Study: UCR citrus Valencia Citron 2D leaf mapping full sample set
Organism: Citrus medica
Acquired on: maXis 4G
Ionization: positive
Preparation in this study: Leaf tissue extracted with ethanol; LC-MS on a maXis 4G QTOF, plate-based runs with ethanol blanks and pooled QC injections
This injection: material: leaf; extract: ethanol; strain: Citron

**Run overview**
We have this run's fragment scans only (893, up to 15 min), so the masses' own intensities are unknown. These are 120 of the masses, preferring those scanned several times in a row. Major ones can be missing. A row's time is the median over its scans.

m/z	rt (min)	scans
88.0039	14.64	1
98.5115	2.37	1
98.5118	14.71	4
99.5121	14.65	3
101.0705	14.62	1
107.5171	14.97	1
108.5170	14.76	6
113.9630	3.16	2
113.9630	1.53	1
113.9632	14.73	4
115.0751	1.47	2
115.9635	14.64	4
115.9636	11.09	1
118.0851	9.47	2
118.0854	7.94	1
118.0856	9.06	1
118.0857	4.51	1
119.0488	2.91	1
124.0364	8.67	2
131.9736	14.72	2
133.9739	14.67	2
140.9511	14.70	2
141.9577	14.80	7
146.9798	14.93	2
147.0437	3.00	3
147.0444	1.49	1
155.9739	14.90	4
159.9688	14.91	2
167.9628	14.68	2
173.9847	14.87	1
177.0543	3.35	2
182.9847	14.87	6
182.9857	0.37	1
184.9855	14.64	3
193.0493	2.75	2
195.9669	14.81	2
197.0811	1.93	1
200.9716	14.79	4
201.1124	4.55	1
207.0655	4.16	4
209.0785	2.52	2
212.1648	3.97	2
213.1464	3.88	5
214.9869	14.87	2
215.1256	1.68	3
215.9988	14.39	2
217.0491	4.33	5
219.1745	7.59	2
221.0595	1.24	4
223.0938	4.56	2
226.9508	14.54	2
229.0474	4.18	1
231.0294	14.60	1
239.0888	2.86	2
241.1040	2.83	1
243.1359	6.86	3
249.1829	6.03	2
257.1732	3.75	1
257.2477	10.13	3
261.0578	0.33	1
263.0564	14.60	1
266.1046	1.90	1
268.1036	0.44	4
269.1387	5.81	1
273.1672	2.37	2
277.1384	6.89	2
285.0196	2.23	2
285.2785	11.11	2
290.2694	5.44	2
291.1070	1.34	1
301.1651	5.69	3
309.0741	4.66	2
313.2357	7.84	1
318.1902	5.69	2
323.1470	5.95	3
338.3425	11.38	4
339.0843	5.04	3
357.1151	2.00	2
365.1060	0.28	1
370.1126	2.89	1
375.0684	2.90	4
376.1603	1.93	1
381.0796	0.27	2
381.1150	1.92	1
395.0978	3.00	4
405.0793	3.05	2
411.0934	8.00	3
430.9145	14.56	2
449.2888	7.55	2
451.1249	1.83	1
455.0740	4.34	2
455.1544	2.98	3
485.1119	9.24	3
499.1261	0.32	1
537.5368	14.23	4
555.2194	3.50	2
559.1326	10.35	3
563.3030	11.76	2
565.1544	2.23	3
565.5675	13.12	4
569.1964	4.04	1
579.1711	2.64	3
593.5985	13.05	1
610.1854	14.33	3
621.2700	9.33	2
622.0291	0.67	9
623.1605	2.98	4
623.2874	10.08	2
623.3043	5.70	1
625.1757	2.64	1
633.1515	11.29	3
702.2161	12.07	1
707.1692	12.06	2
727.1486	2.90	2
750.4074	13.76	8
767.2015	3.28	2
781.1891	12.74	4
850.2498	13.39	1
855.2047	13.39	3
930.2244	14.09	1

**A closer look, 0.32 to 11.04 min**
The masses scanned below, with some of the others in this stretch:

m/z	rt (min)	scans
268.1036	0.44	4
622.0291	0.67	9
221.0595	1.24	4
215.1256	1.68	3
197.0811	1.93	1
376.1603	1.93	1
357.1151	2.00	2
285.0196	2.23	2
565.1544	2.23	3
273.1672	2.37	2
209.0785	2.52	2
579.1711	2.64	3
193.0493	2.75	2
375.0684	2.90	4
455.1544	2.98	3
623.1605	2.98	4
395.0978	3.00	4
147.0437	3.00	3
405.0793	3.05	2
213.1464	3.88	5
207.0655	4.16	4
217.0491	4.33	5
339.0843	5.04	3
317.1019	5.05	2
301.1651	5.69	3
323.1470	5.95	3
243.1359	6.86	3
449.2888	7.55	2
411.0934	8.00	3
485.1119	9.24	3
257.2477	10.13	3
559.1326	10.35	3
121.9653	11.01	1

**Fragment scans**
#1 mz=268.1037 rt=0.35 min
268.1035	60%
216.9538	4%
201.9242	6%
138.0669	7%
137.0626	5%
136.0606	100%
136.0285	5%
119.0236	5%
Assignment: [M+H]+ of C10H13N5O4, probably Adenosine, Nc1ncnc2c1ncn2C1OC(CO)C(O)C1O.
Structure candidates for C10H13N5O4 [M+H]+, most likely first: Adenosine, Nc1ncnc2c1ncn2C1OC(CO)C(O)C1O (75%) | other (25%)

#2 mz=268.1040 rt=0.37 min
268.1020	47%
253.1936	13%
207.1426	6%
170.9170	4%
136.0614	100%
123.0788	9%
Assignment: C10H14N5O4+; most likely C10H13N5O4 as [M+H]+. No structure assigned.
Structure candidates for C10H13N5O4 [M+H]+, most likely first: 2-(6-aminopurin-9-yl)-5-methoxyoxolane-3,4-diol, COC1OC(n2cnc3c(N)ncnc32)C(O)C1O (13%) | Adenosine, Nc1ncnc2c1ncn2C1OC(CO)C(O)C1O (5%) | 2-(hydroxymethyl)-5-(2-imino-1H-purin-9-yl)oxolane-3,4-diol, N=c1nc2c(c[nH]1)ncn2C1OC(CO)C(O)C1O (4%) | other (78%)
Annotated peaks: 268.1020 = C10H14N5O4+ (precursor) | 136.0614 = C5H6N5+

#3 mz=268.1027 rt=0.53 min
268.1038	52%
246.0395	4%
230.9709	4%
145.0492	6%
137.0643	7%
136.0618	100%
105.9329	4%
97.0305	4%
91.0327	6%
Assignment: Tentative composition C10H14N5O4+.
Structure candidates for C10H13N5O4 [M+H]+, most likely first: Adenosine, Nc1ncnc2c1ncn2C1OC(CO)C(O)C1O (26%) | other (74%)
Annotated peaks: 268.1038 = C10H14N5O4+ (precursor) | 136.0618 = C5H6N5+

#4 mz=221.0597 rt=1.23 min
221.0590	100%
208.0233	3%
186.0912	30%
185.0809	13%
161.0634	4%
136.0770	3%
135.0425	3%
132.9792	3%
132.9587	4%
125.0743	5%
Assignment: Ion formula C10H10ClN4+; adduct and structure open. This scan alone may not settle the call.

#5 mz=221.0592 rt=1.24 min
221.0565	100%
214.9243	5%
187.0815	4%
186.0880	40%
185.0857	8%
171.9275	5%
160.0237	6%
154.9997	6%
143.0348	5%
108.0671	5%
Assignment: C10H10ClN4+; most likely C10H9ClN4 as [M+H]+. No structure assigned. This scan alone may not settle the call.
Structure candidates for C10H9ClN4 [M+H]+, most likely first: 4-N-(5-chloropyrimidin-2-yl)benzene-1,4-diamine, Nc1ccc(Nc2ncc(Cl)cn2)cc1 (19%) | Nc1ccc(Nc2nccc(Cl)n2)cc1 (in silico) (8%) | 4-N-(6-chloropyridazin-3-yl)benzene-1,4-diamine, Nc1ccc(Nc2ccc(Cl)nn2)cc1 (3%) | other (70%)

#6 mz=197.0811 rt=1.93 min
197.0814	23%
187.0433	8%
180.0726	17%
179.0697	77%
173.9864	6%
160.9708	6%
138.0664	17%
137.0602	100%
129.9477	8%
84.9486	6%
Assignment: C10H13O4+; most likely C10H12O4 as [M+H]+. No structure assigned.
Structure candidates for C10H12O4 [M+H]+, most likely first: 4Hydroxy3MEthoxyPhenylPropionic acid, COc1cc(CCC(=O)O)ccc1O (30%) | COc1ccc(CCC(=O)O)cc1O (7%) | other (63%)
Annotated peaks: 197.0814 = C10H13O4+ (precursor) | 179.0697 = C10H11O3+ loss of H2O | 137.0602 = C8H9O2+ loss of C2H4O2

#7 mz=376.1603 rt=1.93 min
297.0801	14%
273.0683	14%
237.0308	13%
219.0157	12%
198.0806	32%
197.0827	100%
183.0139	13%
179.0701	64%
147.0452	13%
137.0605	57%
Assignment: Ion formula C16H26NO9+; adduct and structure open.
Annotated peaks: 183.0139 = C4H7O8+ | 179.0701 = C10H11O3+ | 137.0605 = C8H9O2+

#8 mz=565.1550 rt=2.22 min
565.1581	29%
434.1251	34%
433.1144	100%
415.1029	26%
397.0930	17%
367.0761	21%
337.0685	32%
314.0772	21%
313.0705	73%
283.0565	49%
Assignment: C26H29O14+; most likely C26H28O14 as [M+H]+. No structure assigned. Likely class: Flavonoids.
Structure candidates for C26H28O14 [M+H]+, most likely first: Isovitexin 2''-O-arabinoside, O=c1cc(-c2ccc(O)cc2)oc2cc(O)c(C3OC(CO)C(O)C(O)C3OC3OCC(O)C(O)C3O)c(O)c12 (10%) | O=c1cc(-c2ccc(O)cc2)oc2c(C3OC(CO)C(O)C(O)C3OC3OCC(O)C(O)C3O)c(O)cc(O)c12 (6%) | O=c1cc(-c2ccc(O)cc2)oc2c(C3OC(CO)C(O)C(O)C3OC3OC(CO)C(O)C3O)c(O)cc(O)c12 (4%) | other (80%)
Annotated peaks: 565.1581 = C26H29O14+ (precursor) | 433.1144 = C21H21O10+ | 415.1029 = C21H19O9+ | 397.0930 = C21H17O8+ | 337.0685 = C19H13O6+ | 313.0705 = C17H13O6+

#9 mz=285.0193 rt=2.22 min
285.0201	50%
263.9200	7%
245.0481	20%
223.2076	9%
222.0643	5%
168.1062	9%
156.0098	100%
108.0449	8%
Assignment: [M+H]+ of C10H9ClN4O2S; best candidate, uncertain: Sulfaclozine, Nc1ccc(S(=O)(=O)Nc2cncc(Cl)n2)cc1. This scan alone may not settle the call.
Structure candidates for C10H9ClN4O2S [M+H]+, most likely first: Sulfaclozine, Nc1ccc(S(=O)(=O)Nc2cncc(Cl)n2)cc1 (52%) | Sulfachloropyridazine, Nc1ccc(S(=O)(=O)Nc2ccc(Cl)nn2)cc1 (31%) | sulfachlorpyrazine, Nc1ccc(S(=O)(=O)Nc2cnc(Cl)cn2)cc1 (4%) | other (13%)
Annotated peaks: 285.0201 = C10H10ClN4O2S+ (precursor) | 108.0449 = C6H6NO+

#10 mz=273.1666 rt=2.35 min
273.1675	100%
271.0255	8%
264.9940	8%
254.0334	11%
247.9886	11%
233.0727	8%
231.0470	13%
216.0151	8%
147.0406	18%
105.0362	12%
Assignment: Ion formula C12H26NaO5+; adduct and structure open. Another ion of the same compound would help confirm this.

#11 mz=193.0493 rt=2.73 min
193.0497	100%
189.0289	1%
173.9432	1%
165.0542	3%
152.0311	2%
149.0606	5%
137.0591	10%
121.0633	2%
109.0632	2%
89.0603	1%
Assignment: Ion formula C10H9O4+; adduct and structure open.
Structure candidates for C10H8O4 [M+H]+, most likely first: 3,7-dihydroxy-8-methylchromen-2-one, Cc1c(O)ccc2cc(O)c(=O)oc12 (10%) | 5,7-dihydroxy-4-methylcoumarin, Cc1cc(=O)oc2cc(O)cc(O)c12 (6%) | other (84%)
Annotated peaks: 193.0497 = C10H9O4+ (precursor) | 165.0542 = C9H9O3+ loss of CO | 149.0606 = C9H9O2+ loss of CO2 | 137.0591 = C8H9O2+ loss of C2O2 | 121.0633 = C8H9O+ loss of C2O3 | 109.0632 = C7H9O+ loss of C3O3

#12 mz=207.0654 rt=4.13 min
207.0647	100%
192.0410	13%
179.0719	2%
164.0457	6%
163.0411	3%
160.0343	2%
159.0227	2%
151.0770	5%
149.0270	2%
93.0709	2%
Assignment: C11H11O4+; most likely C11H10O4 as [M+H]+. No structure assigned. Likely class: Coumarins and derivatives.
Structure candidates for C11H10O4 [M+H]+, most likely first: Citropten, COc1cc(OC)c2ccc(=O)oc2c1 (10%) | 7-hydroxy-5-methoxy-3-methylchromen-2-one, COc1cc(O)cc2oc(=O)c(C)cc12 (10%) | 5-hydroxy-7-methoxy-6-methylchromen-4-one, COc1cc2occc(=O)c2c(O)c1C (4%) | other (76%)
Annotated peaks: 207.0647 = C11H11O4+ (precursor) | 93.0709 = C7H9+

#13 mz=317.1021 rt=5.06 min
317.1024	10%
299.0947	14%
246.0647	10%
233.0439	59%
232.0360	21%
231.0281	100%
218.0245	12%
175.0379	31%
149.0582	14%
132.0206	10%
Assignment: C17H17O6+; most likely C17H16O6 as [M+H]+. No structure assigned. Likely class: Coumarins and derivatives.
Structure candidates for C17H16O6 [M+H]+, most likely first: Byakangelicol, COc1c2ccoc2c(OCC2OC2(C)C)c2oc(=O)ccc12 (8%) | Isobyakangelicol, COc1c2ccoc2c(OCC(=O)C(C)C)c2oc(=O)ccc12 (6%) | Apaensin, C=C(C)C(O)COc1c2ccoc2c(OC)c2oc(=O)ccc12 (5%) | other (81%)
Annotated peaks: 317.1024 = C17H17O6+ (precursor) | 233.0439 = C12H9O5+ loss of C5H8O | 231.0281 = C12H7O5+ loss of C5H10O | 175.0379 = C10H7O3+ | 149.0582 = C9H9O2+

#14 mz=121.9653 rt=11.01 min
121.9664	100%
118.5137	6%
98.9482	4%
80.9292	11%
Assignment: Reads as inorganic or metal-containing ion. This scan alone may not settle the call.

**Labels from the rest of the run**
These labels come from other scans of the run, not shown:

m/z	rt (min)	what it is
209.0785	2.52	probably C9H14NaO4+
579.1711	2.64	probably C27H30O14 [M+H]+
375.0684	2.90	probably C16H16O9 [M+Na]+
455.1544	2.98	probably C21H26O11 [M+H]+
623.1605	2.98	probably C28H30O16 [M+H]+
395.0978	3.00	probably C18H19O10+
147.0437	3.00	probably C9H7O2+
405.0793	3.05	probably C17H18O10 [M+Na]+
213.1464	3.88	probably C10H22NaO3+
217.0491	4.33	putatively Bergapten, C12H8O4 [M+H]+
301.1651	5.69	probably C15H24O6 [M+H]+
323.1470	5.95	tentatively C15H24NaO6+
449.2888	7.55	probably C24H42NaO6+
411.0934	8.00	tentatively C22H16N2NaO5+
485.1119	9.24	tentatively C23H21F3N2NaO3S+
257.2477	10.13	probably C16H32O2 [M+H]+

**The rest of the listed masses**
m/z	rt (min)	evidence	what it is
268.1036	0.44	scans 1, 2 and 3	likely Adenosine, C10H13N5O4 [M+H]+
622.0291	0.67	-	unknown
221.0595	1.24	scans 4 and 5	probably C10H9ClN4 [M+H]+
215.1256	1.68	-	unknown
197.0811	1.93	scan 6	probably C10H12O4 [M+H]+
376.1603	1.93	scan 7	C16H26NO9+
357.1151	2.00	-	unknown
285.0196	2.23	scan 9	tentatively Sulfaclozine, C10H9ClN4O2S [M+H]+, often an added standard
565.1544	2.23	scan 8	probably C26H28O14 [M+H]+
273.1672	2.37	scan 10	probably C12H26NaO5+
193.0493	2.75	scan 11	C10H9O4+
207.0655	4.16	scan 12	probably C11H10O4 [M+H]+
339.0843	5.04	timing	probably [M+Na]+ of the molecule that gives 317.1019 (C17H16O6)
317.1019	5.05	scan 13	probably C17H16O6 [M+H]+
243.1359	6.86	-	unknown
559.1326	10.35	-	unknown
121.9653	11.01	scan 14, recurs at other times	probably an inorganic or metal-containing ion (perhaps background, or a peak's tail)

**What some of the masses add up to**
- At 5.05 min, 2 masses probably come from one molecule, C17H16O6: 317.1019 [M+H]+ and 339.0843 [M+Na]+.